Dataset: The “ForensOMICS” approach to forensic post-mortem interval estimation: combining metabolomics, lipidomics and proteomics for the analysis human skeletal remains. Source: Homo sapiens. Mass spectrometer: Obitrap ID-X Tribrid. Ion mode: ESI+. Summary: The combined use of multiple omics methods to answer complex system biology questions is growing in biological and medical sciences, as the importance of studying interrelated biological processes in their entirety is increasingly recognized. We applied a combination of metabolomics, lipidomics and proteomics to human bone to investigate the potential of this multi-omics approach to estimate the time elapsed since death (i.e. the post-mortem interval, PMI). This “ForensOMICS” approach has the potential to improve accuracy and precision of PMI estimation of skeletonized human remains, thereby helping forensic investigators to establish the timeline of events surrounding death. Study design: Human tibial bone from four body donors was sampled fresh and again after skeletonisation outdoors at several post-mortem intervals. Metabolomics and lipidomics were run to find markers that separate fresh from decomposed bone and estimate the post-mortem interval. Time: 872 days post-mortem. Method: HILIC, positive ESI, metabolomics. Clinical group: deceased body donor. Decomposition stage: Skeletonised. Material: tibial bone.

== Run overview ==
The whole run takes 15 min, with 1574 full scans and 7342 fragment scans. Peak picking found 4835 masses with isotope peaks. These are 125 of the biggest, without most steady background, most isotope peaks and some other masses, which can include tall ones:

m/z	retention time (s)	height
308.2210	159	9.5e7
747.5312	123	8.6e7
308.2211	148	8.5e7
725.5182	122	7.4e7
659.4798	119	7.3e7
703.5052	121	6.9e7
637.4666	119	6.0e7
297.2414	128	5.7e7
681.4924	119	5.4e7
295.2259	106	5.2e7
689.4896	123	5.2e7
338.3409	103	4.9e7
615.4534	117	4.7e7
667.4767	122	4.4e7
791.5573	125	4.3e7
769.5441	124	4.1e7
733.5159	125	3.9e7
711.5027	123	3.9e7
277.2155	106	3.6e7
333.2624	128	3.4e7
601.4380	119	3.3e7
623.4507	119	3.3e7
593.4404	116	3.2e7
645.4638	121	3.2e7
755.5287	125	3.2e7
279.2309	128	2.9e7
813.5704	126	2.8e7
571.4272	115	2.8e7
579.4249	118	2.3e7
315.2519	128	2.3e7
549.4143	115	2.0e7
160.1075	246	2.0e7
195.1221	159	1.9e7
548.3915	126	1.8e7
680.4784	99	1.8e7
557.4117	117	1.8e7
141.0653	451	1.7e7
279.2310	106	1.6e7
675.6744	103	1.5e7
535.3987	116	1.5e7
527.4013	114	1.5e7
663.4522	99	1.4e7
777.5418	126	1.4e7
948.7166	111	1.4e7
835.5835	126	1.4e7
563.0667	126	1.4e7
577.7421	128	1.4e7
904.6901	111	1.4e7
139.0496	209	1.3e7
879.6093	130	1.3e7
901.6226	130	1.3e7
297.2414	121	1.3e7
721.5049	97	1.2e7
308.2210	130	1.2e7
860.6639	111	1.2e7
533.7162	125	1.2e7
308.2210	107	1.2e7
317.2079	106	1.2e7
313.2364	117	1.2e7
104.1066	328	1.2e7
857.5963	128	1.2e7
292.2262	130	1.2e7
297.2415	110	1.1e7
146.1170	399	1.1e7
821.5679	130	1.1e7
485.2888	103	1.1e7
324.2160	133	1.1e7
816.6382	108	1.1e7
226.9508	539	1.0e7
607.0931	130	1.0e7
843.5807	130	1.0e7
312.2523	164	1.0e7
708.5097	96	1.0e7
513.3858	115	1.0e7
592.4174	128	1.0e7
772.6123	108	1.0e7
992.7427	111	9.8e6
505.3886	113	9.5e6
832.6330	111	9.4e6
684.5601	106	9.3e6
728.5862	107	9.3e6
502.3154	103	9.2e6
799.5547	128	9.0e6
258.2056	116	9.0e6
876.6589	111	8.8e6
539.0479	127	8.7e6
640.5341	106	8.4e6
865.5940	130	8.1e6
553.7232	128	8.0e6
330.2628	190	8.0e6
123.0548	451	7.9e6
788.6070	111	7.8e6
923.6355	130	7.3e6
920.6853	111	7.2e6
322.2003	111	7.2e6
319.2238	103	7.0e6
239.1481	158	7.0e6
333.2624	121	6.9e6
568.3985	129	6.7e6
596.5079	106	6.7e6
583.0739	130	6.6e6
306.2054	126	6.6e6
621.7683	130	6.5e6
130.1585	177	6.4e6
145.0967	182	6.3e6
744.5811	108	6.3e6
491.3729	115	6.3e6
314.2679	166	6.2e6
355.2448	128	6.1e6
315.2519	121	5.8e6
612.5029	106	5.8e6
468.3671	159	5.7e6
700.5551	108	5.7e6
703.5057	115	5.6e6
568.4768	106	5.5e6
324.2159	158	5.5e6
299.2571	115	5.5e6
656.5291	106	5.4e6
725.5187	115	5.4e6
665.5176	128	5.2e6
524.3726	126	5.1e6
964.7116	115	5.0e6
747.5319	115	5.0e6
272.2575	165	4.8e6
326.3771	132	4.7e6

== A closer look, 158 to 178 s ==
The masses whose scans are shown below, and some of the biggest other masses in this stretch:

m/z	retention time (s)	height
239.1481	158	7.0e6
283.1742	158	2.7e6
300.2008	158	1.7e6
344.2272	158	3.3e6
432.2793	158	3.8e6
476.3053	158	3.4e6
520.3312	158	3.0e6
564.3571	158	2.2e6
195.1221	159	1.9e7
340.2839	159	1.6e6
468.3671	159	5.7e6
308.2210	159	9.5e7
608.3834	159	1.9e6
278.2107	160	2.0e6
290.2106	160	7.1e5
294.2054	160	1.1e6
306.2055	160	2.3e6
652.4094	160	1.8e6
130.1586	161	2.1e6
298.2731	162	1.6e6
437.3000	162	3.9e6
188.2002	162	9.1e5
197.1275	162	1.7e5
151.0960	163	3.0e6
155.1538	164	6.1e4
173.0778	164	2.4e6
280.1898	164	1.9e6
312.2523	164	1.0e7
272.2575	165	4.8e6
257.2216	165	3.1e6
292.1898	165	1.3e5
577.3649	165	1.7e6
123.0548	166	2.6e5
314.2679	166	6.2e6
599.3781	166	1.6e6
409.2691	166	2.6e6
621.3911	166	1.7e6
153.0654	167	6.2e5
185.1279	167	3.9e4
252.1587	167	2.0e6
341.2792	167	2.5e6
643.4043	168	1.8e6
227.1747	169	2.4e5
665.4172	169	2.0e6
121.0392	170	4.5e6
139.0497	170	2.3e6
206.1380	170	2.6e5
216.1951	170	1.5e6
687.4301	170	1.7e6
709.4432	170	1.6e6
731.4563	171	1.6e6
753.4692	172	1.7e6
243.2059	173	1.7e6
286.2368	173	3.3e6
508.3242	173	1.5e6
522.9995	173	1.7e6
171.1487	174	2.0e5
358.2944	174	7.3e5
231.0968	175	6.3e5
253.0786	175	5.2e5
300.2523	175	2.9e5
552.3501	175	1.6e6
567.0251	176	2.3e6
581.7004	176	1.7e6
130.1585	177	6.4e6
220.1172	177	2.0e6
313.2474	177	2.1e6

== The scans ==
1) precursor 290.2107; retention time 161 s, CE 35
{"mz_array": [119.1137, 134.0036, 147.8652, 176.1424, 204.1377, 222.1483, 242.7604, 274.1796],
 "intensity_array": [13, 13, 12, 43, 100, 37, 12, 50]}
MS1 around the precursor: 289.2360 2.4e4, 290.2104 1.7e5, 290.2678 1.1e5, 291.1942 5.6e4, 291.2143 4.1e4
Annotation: The ion is C18H28NO2+.
Peaks:
- 274.1796 C17H24NO2+ (loss of CH4)
- 222.1483 C13H20NO2+ (loss of C5H8)
- 204.1377 C13H18NO+ (loss of C5H10O)
- 176.1424 C12H18N+ (loss of C6H10O2)

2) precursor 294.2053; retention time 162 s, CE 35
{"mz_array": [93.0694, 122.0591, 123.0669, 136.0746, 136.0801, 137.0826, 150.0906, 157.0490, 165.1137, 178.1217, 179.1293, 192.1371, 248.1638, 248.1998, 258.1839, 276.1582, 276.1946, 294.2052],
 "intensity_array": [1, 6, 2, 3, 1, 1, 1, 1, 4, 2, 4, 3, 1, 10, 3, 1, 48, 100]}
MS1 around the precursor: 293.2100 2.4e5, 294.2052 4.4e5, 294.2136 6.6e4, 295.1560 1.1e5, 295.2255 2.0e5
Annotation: Likely formula C17H27NO3 ([M+H]+, ion C17H28NO3+).
Peaks:
- 294.2052 C17H28NO3+ precursor
- 276.1946 C17H26NO2+ (loss of H2O)
- 258.1839 C17H24NO+ (loss of 2 H2O)
- 248.1998 C16H26NO+ (loss of CH2O2)
- 192.1371 C12H18NO+ (loss of C5H10O2)
- 136.0746 C8H10NO+ (loss of C9H18O2)
- 122.0591 C7H8NO+ (loss of C10H20O2)

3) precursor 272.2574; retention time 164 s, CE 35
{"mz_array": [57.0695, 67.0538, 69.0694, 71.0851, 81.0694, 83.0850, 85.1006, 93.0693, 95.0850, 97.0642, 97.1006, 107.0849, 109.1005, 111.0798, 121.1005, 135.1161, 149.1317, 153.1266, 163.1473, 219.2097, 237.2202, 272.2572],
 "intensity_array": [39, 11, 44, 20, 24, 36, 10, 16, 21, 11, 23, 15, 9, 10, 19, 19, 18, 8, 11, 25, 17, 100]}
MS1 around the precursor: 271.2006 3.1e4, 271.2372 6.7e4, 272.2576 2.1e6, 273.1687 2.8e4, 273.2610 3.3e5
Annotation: The ion is C16H34NO2+. Class: Fatty Acyls.
Peaks:
- 272.2572 C16H34NO2+ precursor
- 237.2202 C16H29O+ (loss of H2O + NH3)
- 219.2097 C16H27+ (loss of 2 H2O + NH3)
- 149.1317 C11H17+
- 135.1161 C10H15+
- 121.1005 C9H13+
- 111.0798 C7H11O+
- 109.1005 C8H13+
- 107.0849 C8H11+
- 97.1006 C7H13+ (loss of C9H21NO2)
- 97.0642 C6H9O+
- 95.0850 C7H11+
- 93.0693 C7H9+
- 85.1006 C6H13+ (loss of C10H21NO2)
- 83.0850 C6H11+ (loss of C10H23NO2)
- 81.0694 C6H9+
- 71.0851 C5H11+
- 69.0694 C5H9+
- 67.0538 C5H7+
- 57.0695 C4H9+

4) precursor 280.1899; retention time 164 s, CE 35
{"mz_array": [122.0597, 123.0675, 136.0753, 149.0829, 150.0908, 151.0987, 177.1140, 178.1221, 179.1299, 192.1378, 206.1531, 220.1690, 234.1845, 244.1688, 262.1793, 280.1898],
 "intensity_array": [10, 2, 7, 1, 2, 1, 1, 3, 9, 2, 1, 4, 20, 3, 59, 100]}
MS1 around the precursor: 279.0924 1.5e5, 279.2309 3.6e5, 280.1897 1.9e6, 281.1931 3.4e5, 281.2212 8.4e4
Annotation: Likely formula C16H25NO3 ([M+H]+, ion C16H26NO3+).
Peaks:
- 280.1898 C16H26NO3+ precursor
- 262.1793 C16H24NO2+ (loss of H2O)
- 244.1688 C16H22NO+ (loss of 2 H2O)
- 234.1845 C15H24NO+ (loss of CH2O2)
- 220.1690 C14H22NO+ (loss of C2H4O2)
- 192.1378 C12H18NO+ (loss of C4H8O2)
- 179.1299 C11H17NO+•
- 178.1221 C11H16NO+ (loss of C5H10O2)
- 136.0753 C8H10NO+ (loss of C8H16O2)
- 122.0597 C7H8NO+ (loss of C9H18O2)

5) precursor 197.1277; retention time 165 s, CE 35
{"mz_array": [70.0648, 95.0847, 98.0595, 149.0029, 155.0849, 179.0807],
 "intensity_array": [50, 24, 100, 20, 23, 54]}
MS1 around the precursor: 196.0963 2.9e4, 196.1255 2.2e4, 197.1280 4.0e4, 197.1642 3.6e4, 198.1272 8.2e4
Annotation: The ion is C10H17N2O2+.
Peaks:
- 98.0595 C5H8NO+ (loss of C5H9NO)
- 95.0847 C7H11+ (loss of C3H6N2O2)
- 70.0648 C4H8N+ (loss of C6H9NO2)

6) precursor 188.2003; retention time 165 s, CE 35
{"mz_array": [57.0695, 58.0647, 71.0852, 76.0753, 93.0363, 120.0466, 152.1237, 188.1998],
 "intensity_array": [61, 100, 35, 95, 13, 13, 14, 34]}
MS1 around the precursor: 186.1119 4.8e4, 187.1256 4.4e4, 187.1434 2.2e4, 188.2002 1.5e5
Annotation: Likely formula C11H25NO ([M+H]+, ion C11H26NO+). Class: Organonitrogen compounds.
Peaks:
- 188.1998 C11H26NO+ precursor
- 76.0753 C3H10NO+ (loss of C8H16)
- 71.0852 C5H11+ (loss of C6H15NO)
- 58.0647 C3H8N+ (loss of C8H18O)
- 57.0695 C4H9+ (loss of C7H17NO)

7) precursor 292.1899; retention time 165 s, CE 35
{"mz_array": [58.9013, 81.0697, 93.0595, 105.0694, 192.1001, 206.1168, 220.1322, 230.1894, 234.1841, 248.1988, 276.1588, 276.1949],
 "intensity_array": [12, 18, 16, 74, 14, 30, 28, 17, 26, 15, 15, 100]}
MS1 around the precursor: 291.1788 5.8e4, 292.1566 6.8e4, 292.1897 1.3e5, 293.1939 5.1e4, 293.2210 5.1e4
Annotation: The ion is C17H26NO3+.
Peaks:
- 276.1588 C16H22NO3+ (loss of CH4)
- 248.1988 C16H26NO+ (loss of CO2)
- 234.1841 C15H24NO+ (loss of C2H2O2)
- 230.1894 C16H24N+ (loss of CH2O3)
- 220.1322 C13H18NO2+ (loss of C4H8O)
- 206.1168 C12H16NO2+ (loss of C5H10O)
- 192.1001 C11H14NO2+ (loss of C6H12O)
- 105.0694 C8H9+ (loss of C9H17NO3)
- 81.0697 C6H9+

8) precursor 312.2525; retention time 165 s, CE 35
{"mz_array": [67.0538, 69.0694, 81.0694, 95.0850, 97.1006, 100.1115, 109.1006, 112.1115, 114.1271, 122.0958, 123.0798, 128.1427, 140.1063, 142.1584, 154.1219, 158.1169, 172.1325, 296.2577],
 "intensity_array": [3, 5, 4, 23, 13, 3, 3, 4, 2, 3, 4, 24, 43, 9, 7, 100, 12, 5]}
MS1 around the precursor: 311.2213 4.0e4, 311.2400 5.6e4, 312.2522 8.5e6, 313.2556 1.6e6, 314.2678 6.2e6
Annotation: The ion is C18H34NO3+.
Peaks:
- 172.1325 C9H18NO2+ (loss of C9H16O)
- 158.1169 C8H16NO2+ (loss of C10H18O)
- 154.1219 C9H16NO+ (loss of C9H18O2)
- 142.1584 C9H20N+ (loss of C9H14O3)
- 140.1063 C8H14NO+ (loss of C10H20O2)
- 128.1427 C8H18N+ (loss of C10H16O3)
- 123.0798 C8H11O+ (loss of C10H23NO2)
- 97.1006 C7H13+
- 95.0850 C7H11+
- 69.0694 C5H9+

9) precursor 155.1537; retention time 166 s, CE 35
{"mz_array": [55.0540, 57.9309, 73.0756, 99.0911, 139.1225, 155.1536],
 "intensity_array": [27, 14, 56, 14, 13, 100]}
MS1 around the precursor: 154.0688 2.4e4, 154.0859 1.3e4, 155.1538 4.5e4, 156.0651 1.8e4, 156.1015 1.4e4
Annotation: The ion is C9H19N2+.
Peaks:
- 155.1536 C9H19N2+ precursor
- 139.1225 C8H15N2+ (loss of CH4)
- 99.0911 C5H11N2+ (loss of C4H8)
- 73.0756 C3H9N2+ (loss of C6H10)
- 55.0540 C4H7+ (loss of C5H12N2)
Structure candidates for C9H18N2 [M+H]+, most likely first:
- N-ethyl-N-[(E)-2-methylidenebutylideneamino]ethanamine, C=C(C=NN(CC)CC)CC 0.14
- N-cyclohexyl-N-methylethanimidamide, CC(=N)N(C)C1CCCCC1 0.06
- not listed 0.80

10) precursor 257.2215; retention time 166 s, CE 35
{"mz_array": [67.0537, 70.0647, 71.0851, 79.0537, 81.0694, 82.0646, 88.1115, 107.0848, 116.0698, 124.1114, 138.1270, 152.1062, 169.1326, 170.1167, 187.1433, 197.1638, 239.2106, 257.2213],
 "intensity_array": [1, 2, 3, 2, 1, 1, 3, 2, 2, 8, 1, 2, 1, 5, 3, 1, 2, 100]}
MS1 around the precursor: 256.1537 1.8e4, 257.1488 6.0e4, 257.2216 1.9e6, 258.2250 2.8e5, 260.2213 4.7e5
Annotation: Likely formula C14H28N2O2 ([M+H]+, ion C14H29N2O2+).
Peaks:
- 257.2213 C14H29N2O2+ precursor
- 239.2106 C14H27N2O+ (loss of H2O)
- 197.1638 C11H21N2O+ (loss of C3H8O)
- 187.1433 C9H19N2O2+ (loss of C5H10)
- 170.1167 C9H16NO2+ (loss of C5H13N)
- 169.1326 C9H17N2O+ (loss of C5H12O)
- 138.1270 C9H16N+ (loss of C5H13NO2)
- 124.1114 C8H14N+ (loss of C6H15NO2)
- 116.0698 C5H10NO2+ (loss of C9H19N)
- 107.0848 C8H11+
- 88.1115 C5H14N+ (loss of C9H15NO2)
- 82.0646 C5H8N+ (loss of C9H21NO2)
- 81.0694 C6H9+ (loss of C8H20N2O2)
- 79.0537 C6H7+
- 71.0851 C5H11+ (loss of C9H18N2O2)
- 70.0647 C4H8N+ (loss of C10H21NO2)
- 67.0537 C5H7+ (loss of C9H22N2O2)

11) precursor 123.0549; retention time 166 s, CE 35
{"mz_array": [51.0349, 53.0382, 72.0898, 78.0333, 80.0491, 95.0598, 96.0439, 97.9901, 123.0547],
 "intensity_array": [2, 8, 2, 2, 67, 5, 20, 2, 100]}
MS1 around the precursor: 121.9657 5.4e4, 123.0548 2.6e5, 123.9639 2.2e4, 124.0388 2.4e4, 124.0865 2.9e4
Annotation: The ion is C6H7N2O+. Class: Pyridines and derivatives.
Peaks:
- 123.0547 C6H7N2O+ precursor
- 96.0439 C5H6NO+ (loss of HCN)
- 95.0598 C5H7N2+ (loss of CO)
- 80.0491 C5H6N+ (loss of HNCO)
- 53.0382 C4H5+ (loss of C2H2N2O)

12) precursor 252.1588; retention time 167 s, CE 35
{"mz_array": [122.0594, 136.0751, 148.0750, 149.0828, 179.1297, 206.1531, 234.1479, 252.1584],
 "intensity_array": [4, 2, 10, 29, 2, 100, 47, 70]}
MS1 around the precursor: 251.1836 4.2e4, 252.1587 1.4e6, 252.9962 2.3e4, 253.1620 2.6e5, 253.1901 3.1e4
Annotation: Likely formula C14H21NO3 ([M+H]+, ion C14H22NO3+).
Peaks:
- 252.1584 C14H22NO3+ precursor
- 234.1479 C14H20NO2+ (loss of H2O)
- 206.1531 C13H20NO+ (loss of CH2O2)
- 149.0828 C9H11NO+•
- 148.0750 C9H10NO+ (loss of C5H12O2)
- 122.0594 C7H8NO+ (loss of C7H14O2)

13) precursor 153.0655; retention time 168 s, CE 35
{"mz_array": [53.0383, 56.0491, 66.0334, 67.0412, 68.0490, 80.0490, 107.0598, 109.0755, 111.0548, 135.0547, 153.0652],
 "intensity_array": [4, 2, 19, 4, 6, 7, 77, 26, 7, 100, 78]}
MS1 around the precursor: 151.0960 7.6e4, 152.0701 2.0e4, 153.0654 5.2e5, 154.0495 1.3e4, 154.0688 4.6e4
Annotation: Likely formula C7H8N2O2 ([M+H]+, ion C7H9N2O2+). Class: Azoles.
Peaks:
- 153.0652 C7H9N2O2+ precursor
- 135.0547 C7H7N2O+ (loss of H2O)
- 111.0548 C5H7N2O+ (loss of C2H2O)
- 109.0755 C6H9N2+ (loss of CO2)
- 107.0598 C6H7N2+ (loss of CH2O2)
- 80.0490 C5H6N+ (loss of C2H3NO2)
- 68.0490 C4H6N+ (loss of C3H3NO2)
- 66.0334 C4H4N+ (loss of C3H5NO2)
Structure candidates for C7H8N2O2 [M+H]+, most likely first:
- 3-(1-methylimidazol-4-yl)prop-2-enoic acid, Cn1cnc(C=CC(=O)O)c1 0.12
- 3-(2-methyl-1H-imidazol-5-yl)prop-2-enoic acid, Cc1ncc(C=CC(=O)O)[nH]1 0.05
- not listed 0.83

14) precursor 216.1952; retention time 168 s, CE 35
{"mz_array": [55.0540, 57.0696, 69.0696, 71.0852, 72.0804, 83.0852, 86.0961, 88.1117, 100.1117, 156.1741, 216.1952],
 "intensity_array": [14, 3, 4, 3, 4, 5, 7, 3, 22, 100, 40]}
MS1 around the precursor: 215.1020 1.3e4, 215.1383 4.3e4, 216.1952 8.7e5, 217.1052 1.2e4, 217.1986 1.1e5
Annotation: The ion is C12H26NO2+. Class: Carboxylic acids and derivatives.
Peaks:
- 216.1952 C12H26NO2+ precursor
- 156.1741 C10H22N+ (loss of C2H4O2)
- 100.1117 C6H14N+ (loss of C6H12O2)
- 86.0961 C5H12N+ (loss of C7H14O2)
- 83.0852 C6H11+ (loss of C6H15NO2)
- 72.0804 C4H10N+ (loss of C8H16O2)
- 69.0696 C5H9+ (loss of C7H17NO2)
- 55.0540 C4H7+ (loss of C8H19NO2)

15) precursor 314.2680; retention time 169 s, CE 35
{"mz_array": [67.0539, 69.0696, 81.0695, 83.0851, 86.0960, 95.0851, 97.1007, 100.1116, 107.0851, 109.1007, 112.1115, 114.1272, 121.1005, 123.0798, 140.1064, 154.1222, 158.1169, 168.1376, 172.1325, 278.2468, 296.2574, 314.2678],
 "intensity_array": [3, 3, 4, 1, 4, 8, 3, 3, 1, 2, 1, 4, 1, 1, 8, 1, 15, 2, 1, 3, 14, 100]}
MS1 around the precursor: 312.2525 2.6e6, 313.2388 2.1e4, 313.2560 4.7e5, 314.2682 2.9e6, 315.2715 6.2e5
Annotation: The ion is C18H36NO3+.
Peaks:
- 314.2678 C18H36NO3+ precursor
- 296.2574 C18H34NO2+ (loss of H2O)
- 278.2468 C18H32NO+ (loss of 2 H2O)
- 172.1325 C9H18NO2+ (loss of C9H18O)
- 168.1376 C10H18NO+ (loss of C8H18O2)
- 158.1169 C8H16NO2+ (loss of C10H20O)
- 154.1222 C9H16NO+ (loss of C9H20O2)
- 140.1064 C8H14NO+ (loss of C10H22O2)
- 123.0798 C8H11O+
- 121.1005 C9H13+
- 114.1272 C7H16N+
- 112.1115 C7H14N+
- 109.1007 C8H13+
- 107.0851 C8H11+
- 100.1116 C6H14N+
- 97.1007 C7H13+
- 95.0851 C7H11+
- 86.0960 C5H12N+
- 83.0851 C6H11+
- 81.0695 C6H9+
- 69.0696 C5H9+
- 67.0539 C5H7+

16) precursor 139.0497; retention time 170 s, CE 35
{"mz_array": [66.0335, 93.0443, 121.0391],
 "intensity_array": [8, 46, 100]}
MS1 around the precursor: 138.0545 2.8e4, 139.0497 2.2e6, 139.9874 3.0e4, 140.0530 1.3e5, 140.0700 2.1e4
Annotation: [M+H]+ of C6H6N2O2; probably Urocanic acid, O=C(O)C=Cc1cnc[nH]1 or a near isomer. Class: Azoles.
Peaks:
- 121.0391 C6H5N2O+ (loss of H2O)
- 93.0443 C5H5N2+ (loss of CH2O2)
- 66.0335 C4H4N+ (loss of C2H3NO2)
Structure candidates for C6H6N2O2 [M+H]+, most likely first:
- Urocanic acid, O=C(O)C=Cc1cnc[nH]1 0.39
- not listed 0.61

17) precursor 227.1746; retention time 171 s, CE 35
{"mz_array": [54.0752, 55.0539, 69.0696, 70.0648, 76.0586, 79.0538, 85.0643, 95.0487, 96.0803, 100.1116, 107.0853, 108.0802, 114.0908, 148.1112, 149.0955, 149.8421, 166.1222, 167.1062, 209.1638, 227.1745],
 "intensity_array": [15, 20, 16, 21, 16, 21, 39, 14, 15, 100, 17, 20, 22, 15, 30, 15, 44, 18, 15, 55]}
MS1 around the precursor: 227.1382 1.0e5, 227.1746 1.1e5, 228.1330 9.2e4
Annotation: Best ion formula, uncertain: C12H23N2O2+.
Peaks:
- 227.1745 C12H23N2O2+ precursor
- 209.1638 C12H21N2O+ (loss of H2O)
- 167.1062 C10H15O2+ (loss of C2H8N2)
- 166.1222 C10H16NO+ (loss of C2H7NO)
- 149.0955 C10H13O+
- 148.1112 C10H14N+
- 114.0908 C6H12NO+ (loss of C6H11NO)
- 108.0802 C7H10N+ (loss of C5H13NO2)
- 107.0853 C8H11+ (loss of C4H12N2O2)
- 100.1116 C6H14N+ (loss of C6H9NO2)
- 96.0803 C6H10N+ (loss of C6H13NO2)
- 95.0487 C6H7O+ (loss of C6H16N2O)
- 85.0643 C5H9O+ (loss of C7H14N2O)
- 79.0538 C6H7+ (loss of C6H16N2O2)
- 70.0648 C4H8N+ (loss of C8H15NO2)
- 69.0696 C5H9+ (loss of C7H14N2O2)
- 55.0539 C4H7+ (loss of C8H16N2O2)

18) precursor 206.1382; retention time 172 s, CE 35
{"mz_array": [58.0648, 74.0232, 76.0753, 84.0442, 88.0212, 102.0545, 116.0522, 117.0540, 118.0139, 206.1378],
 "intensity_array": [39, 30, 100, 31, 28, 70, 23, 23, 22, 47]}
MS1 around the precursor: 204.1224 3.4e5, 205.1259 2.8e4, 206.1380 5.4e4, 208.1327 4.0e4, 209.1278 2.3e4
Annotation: Dexpanthenol, CC(C)(CO)C(O)C(=O)NCCCO; C9H19NO4, [M+H]+. No standard was run.
Peaks:
- 206.1378 C9H20NO4+ precursor
- 117.0540 C5H9O3+ (loss of C4H11NO)
- 102.0545 C4H8NO2+ from *C(=O)NCCCO
- 84.0442 C4H6NO+
- 76.0753 C3H10NO+ (loss of C6H10O3)
- 74.0232 C2H4NO2+ (loss of C7H16O2)
- 58.0648 C3H8N+ (loss of C6H12O4)
Structure candidates for C9H19NO4 [M+H]+, most likely first:
- Dexpanthenol, CC(C)(CO)C(O)C(=O)NCCCO 0.97
- not listed 0.03

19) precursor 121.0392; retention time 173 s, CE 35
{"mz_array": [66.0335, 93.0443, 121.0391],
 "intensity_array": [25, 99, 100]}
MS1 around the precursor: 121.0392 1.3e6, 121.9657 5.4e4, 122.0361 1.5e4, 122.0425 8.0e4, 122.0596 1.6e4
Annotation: Appears at about the same time as scan 16, and together they fit one molecule, C6H6N2O2, as [M+H]+ there and [M+H-H2O]+ here. So this ion is probably C6H5N2O+.
Peaks:
- 121.0391 C6H5N2O+ precursor
- 93.0443 C5H5N2+ (loss of CO)
- 66.0335 C4H4N+ (loss of C2HNO)

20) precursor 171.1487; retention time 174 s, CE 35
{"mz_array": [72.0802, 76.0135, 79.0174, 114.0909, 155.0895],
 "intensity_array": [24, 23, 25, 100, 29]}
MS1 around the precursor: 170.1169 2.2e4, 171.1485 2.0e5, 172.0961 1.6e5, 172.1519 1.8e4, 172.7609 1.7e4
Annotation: The ion is C9H19N2O+.
Peaks:
- 114.0909 C6H12NO+ (loss of C3H7N)
- 79.0174 C5H3O+
- 72.0802 C4H10N+ (loss of C5H9NO)

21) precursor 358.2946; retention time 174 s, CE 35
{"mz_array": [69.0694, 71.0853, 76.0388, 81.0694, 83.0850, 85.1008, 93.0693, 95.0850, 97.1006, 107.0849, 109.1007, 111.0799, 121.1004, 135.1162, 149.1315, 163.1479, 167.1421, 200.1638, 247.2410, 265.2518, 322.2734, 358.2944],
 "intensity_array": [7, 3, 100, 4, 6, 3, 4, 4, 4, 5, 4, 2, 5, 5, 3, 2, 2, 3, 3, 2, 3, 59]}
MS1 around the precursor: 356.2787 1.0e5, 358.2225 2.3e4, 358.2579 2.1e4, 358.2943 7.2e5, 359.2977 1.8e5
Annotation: The ion is C20H40NO4+. Class: Carboxylic acids and derivatives.
Peaks:
- 358.2944 C20H40NO4+ precursor
- 135.1162 C10H15+
- 121.1004 C9H13+
- 109.1007 C8H13+
- 107.0849 C8H11+
- 97.1006 C7H13+
- 95.0850 C7H11+
- 93.0693 C7H9+
- 83.0850 C6H11+
- 81.0694 C6H9+
- 76.0388 C2H6NO2+
- 69.0694 C5H9+

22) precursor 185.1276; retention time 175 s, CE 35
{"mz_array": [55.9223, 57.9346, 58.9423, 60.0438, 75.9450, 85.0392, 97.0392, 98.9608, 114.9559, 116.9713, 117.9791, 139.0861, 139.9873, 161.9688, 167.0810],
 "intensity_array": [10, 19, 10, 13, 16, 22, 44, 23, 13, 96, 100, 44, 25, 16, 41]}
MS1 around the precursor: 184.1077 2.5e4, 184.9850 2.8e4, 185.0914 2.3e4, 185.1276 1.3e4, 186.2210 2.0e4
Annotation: Best ion formula, uncertain: C9H17N2O2+. This scan alone may not settle the call. Some main peaks are unassigned, so the spectrum may be mixed. The spectrum may be mixed.

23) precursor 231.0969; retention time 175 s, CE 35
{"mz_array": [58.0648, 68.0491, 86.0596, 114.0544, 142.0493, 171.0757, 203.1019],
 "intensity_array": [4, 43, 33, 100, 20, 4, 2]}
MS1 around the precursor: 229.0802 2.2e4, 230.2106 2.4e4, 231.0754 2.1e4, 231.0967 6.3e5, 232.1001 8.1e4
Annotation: Likely formula C9H14N2O5 ([M+H]+, ion C9H15N2O5+). Class: Carboxylic acids and derivatives.
Peaks:
- 142.0493 C6H8NO3+ (loss of C3H7NO2)
- 114.0544 C5H8NO2+ (loss of C4H7NO3)
- 86.0596 C4H8NO+ (loss of C5H7NO4)
- 68.0491 C4H6N+ (loss of C5H9NO5)
- 58.0648 C3H8N+ (loss of C6H7NO5)
Structure candidates for C9H14N2O5 [M+H]+, most likely first:
- COC(=O)CNC(=O)C1CC(O)CN1C=O (in silico) 0.15
- CC(NC(=O)C1CC(O)CN1C=O)C(=O)O (in silico) 0.03
- not listed 0.82

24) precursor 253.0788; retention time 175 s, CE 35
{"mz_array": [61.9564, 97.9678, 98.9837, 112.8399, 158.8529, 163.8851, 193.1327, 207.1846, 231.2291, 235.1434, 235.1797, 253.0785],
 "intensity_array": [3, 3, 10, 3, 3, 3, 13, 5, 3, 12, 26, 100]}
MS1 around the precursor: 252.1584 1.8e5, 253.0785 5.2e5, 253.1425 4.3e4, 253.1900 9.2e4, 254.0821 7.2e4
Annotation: Appears at about the same time as scan 23, and the two masses fit one molecule, C9H14N2O5, as [M+H]+ there and [M+Na]+ here. The ion is then C9H14N2NaO5+.

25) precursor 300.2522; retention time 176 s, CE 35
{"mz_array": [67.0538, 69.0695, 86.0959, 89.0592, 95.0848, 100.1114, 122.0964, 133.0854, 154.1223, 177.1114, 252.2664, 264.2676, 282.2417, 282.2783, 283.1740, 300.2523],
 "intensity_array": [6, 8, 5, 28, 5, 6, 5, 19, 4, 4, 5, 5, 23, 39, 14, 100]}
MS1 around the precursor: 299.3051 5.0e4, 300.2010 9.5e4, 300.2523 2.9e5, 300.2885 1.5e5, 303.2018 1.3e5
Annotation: Likely formula C17H33NO3 ([M+H]+, ion C17H34NO3+).
Peaks:
- 300.2523 C17H34NO3+ precursor
- 282.2417 C17H32NO2+ (loss of H2O)
- 154.1223 C9H16NO+ (loss of C8H18O2)
- 122.0964 C8H12N+
- 100.1114 C6H14N+
- 95.0848 C7H11+
- 86.0959 C5H12N+
- 69.0695 C5H9+
- 67.0538 C5H7+

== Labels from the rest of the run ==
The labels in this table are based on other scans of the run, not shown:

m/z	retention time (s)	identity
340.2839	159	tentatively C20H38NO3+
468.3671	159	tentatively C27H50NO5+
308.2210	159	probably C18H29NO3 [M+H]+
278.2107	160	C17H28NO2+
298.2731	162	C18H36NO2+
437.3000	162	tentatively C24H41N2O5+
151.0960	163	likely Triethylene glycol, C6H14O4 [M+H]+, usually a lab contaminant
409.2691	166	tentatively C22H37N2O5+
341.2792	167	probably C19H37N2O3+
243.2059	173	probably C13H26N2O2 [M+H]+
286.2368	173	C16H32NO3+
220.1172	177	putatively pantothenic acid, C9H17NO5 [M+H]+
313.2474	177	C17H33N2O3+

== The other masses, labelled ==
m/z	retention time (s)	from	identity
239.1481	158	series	probably an ethoxylated polymer, one of a series with steps of C2H4O
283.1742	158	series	probably an ethoxylated polymer, one of a series with steps of C2H4O
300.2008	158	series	probably an ethoxylated polymer, one of a series with steps of C2H4O
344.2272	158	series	probably an ethoxylated polymer, one of a series with steps of C2H4O
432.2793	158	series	probably an ethoxylated polymer, one of a series with steps of C2H4O
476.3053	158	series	probably an ethoxylated polymer, one of a series with steps of C2H4O
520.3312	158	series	probably an ethoxylated polymer, one of a series with steps of C2H4O
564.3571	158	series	probably an ethoxylated polymer, one of a series with steps of C2H4O
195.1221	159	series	probably an ethoxylated polymer, one of a series with steps of C2H4O
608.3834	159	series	probably an ethoxylated polymer, one of a series with steps of C2H4O
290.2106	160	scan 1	C18H28NO2+
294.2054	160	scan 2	probably C17H27NO3 [M+H]+
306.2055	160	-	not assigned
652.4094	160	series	probably an ethoxylated polymer, one of a series with steps of C2H4O
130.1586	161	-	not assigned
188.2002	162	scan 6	probably C11H25NO [M+H]+
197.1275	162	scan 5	C10H17N2O2+
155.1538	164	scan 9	C9H19N2+
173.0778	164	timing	probably [M+Na]+ of the molecule that gives 151.0960 (likely Triethylene glycol), usually a lab contaminant
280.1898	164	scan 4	probably C16H25NO3 [M+H]+
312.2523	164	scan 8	C18H34NO3+
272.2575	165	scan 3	C16H34NO2+
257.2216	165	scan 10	probably C14H28N2O2 [M+H]+
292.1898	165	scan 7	C17H26NO3+
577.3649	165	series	probably an ethoxylated polymer, one of a series with steps of C2H4O
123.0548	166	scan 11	C6H7N2O+
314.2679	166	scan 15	C18H36NO3+
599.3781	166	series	probably an ethoxylated polymer, one of a series with steps of C2H4O
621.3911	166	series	probably an ethoxylated polymer, one of a series with steps of C2H4O
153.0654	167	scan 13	probably C7H8N2O2 [M+H]+
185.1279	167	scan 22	tentatively C9H17N2O2+ (the spectrum may be mixed)
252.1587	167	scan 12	probably C14H21NO3 [M+H]+
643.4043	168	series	probably an ethoxylated polymer, one of a series with steps of C2H4O
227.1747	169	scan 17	tentatively C12H23N2O2+
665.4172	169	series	probably an ethoxylated polymer, one of a series with steps of C2H4O
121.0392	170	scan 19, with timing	probably [M+H-H2O]+ of the molecule that gives 139.0497 (likely Urocanic acid or an isomer)
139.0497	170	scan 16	likely Urocanic acid or an isomer, C6H6N2O2 [M+H]+
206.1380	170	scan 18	Dexpanthenol, C9H19NO4 [M+H]+
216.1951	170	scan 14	C12H26NO2+
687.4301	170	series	probably an ethoxylated polymer, one of a series with steps of C2H4O
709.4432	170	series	probably an ethoxylated polymer, one of a series with steps of C2H4O
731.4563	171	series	probably an ethoxylated polymer, one of a series with steps of C2H4O
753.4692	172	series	probably an ethoxylated polymer, one of a series with steps of C2H4O
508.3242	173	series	probably an ethoxylated polymer, one of a series with steps of C2H4O
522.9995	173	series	probably an ethoxylated polymer, one of a series with steps of C2H4O
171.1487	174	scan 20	C9H19N2O+
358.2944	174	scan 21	C20H40NO4+
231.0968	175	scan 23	probably C9H14N2O5 [M+H]+
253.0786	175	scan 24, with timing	probably [M+Na]+ of the molecule that gives 231.0968 (C9H14N2O5)
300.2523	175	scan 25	probably C17H33NO3 [M+H]+
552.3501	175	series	probably an ethoxylated polymer, one of a series with steps of C2H4O
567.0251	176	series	probably an ethoxylated polymer, one of a series with steps of C2H4O
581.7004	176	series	probably an ethoxylated polymer, one of a series with steps of C2H4O
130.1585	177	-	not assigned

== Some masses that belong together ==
- At 163 s, 2 masses probably come from one molecule, likely Triethylene glycol (C6H14O4), usually a lab contaminant: 151.0960 [M+H]+ and 173.0778 [M+Na]+.
- At 170 s, 2 masses probably come from one molecule, likely Urocanic acid or an isomer (C6H6N2O2): 139.0497 [M+H]+ and 121.0392 [M+H-H2O]+.
- At 175 s, 2 masses probably come from one molecule, C9H14N2O5: 231.0968 [M+H]+ and 253.0786 [M+Na]+.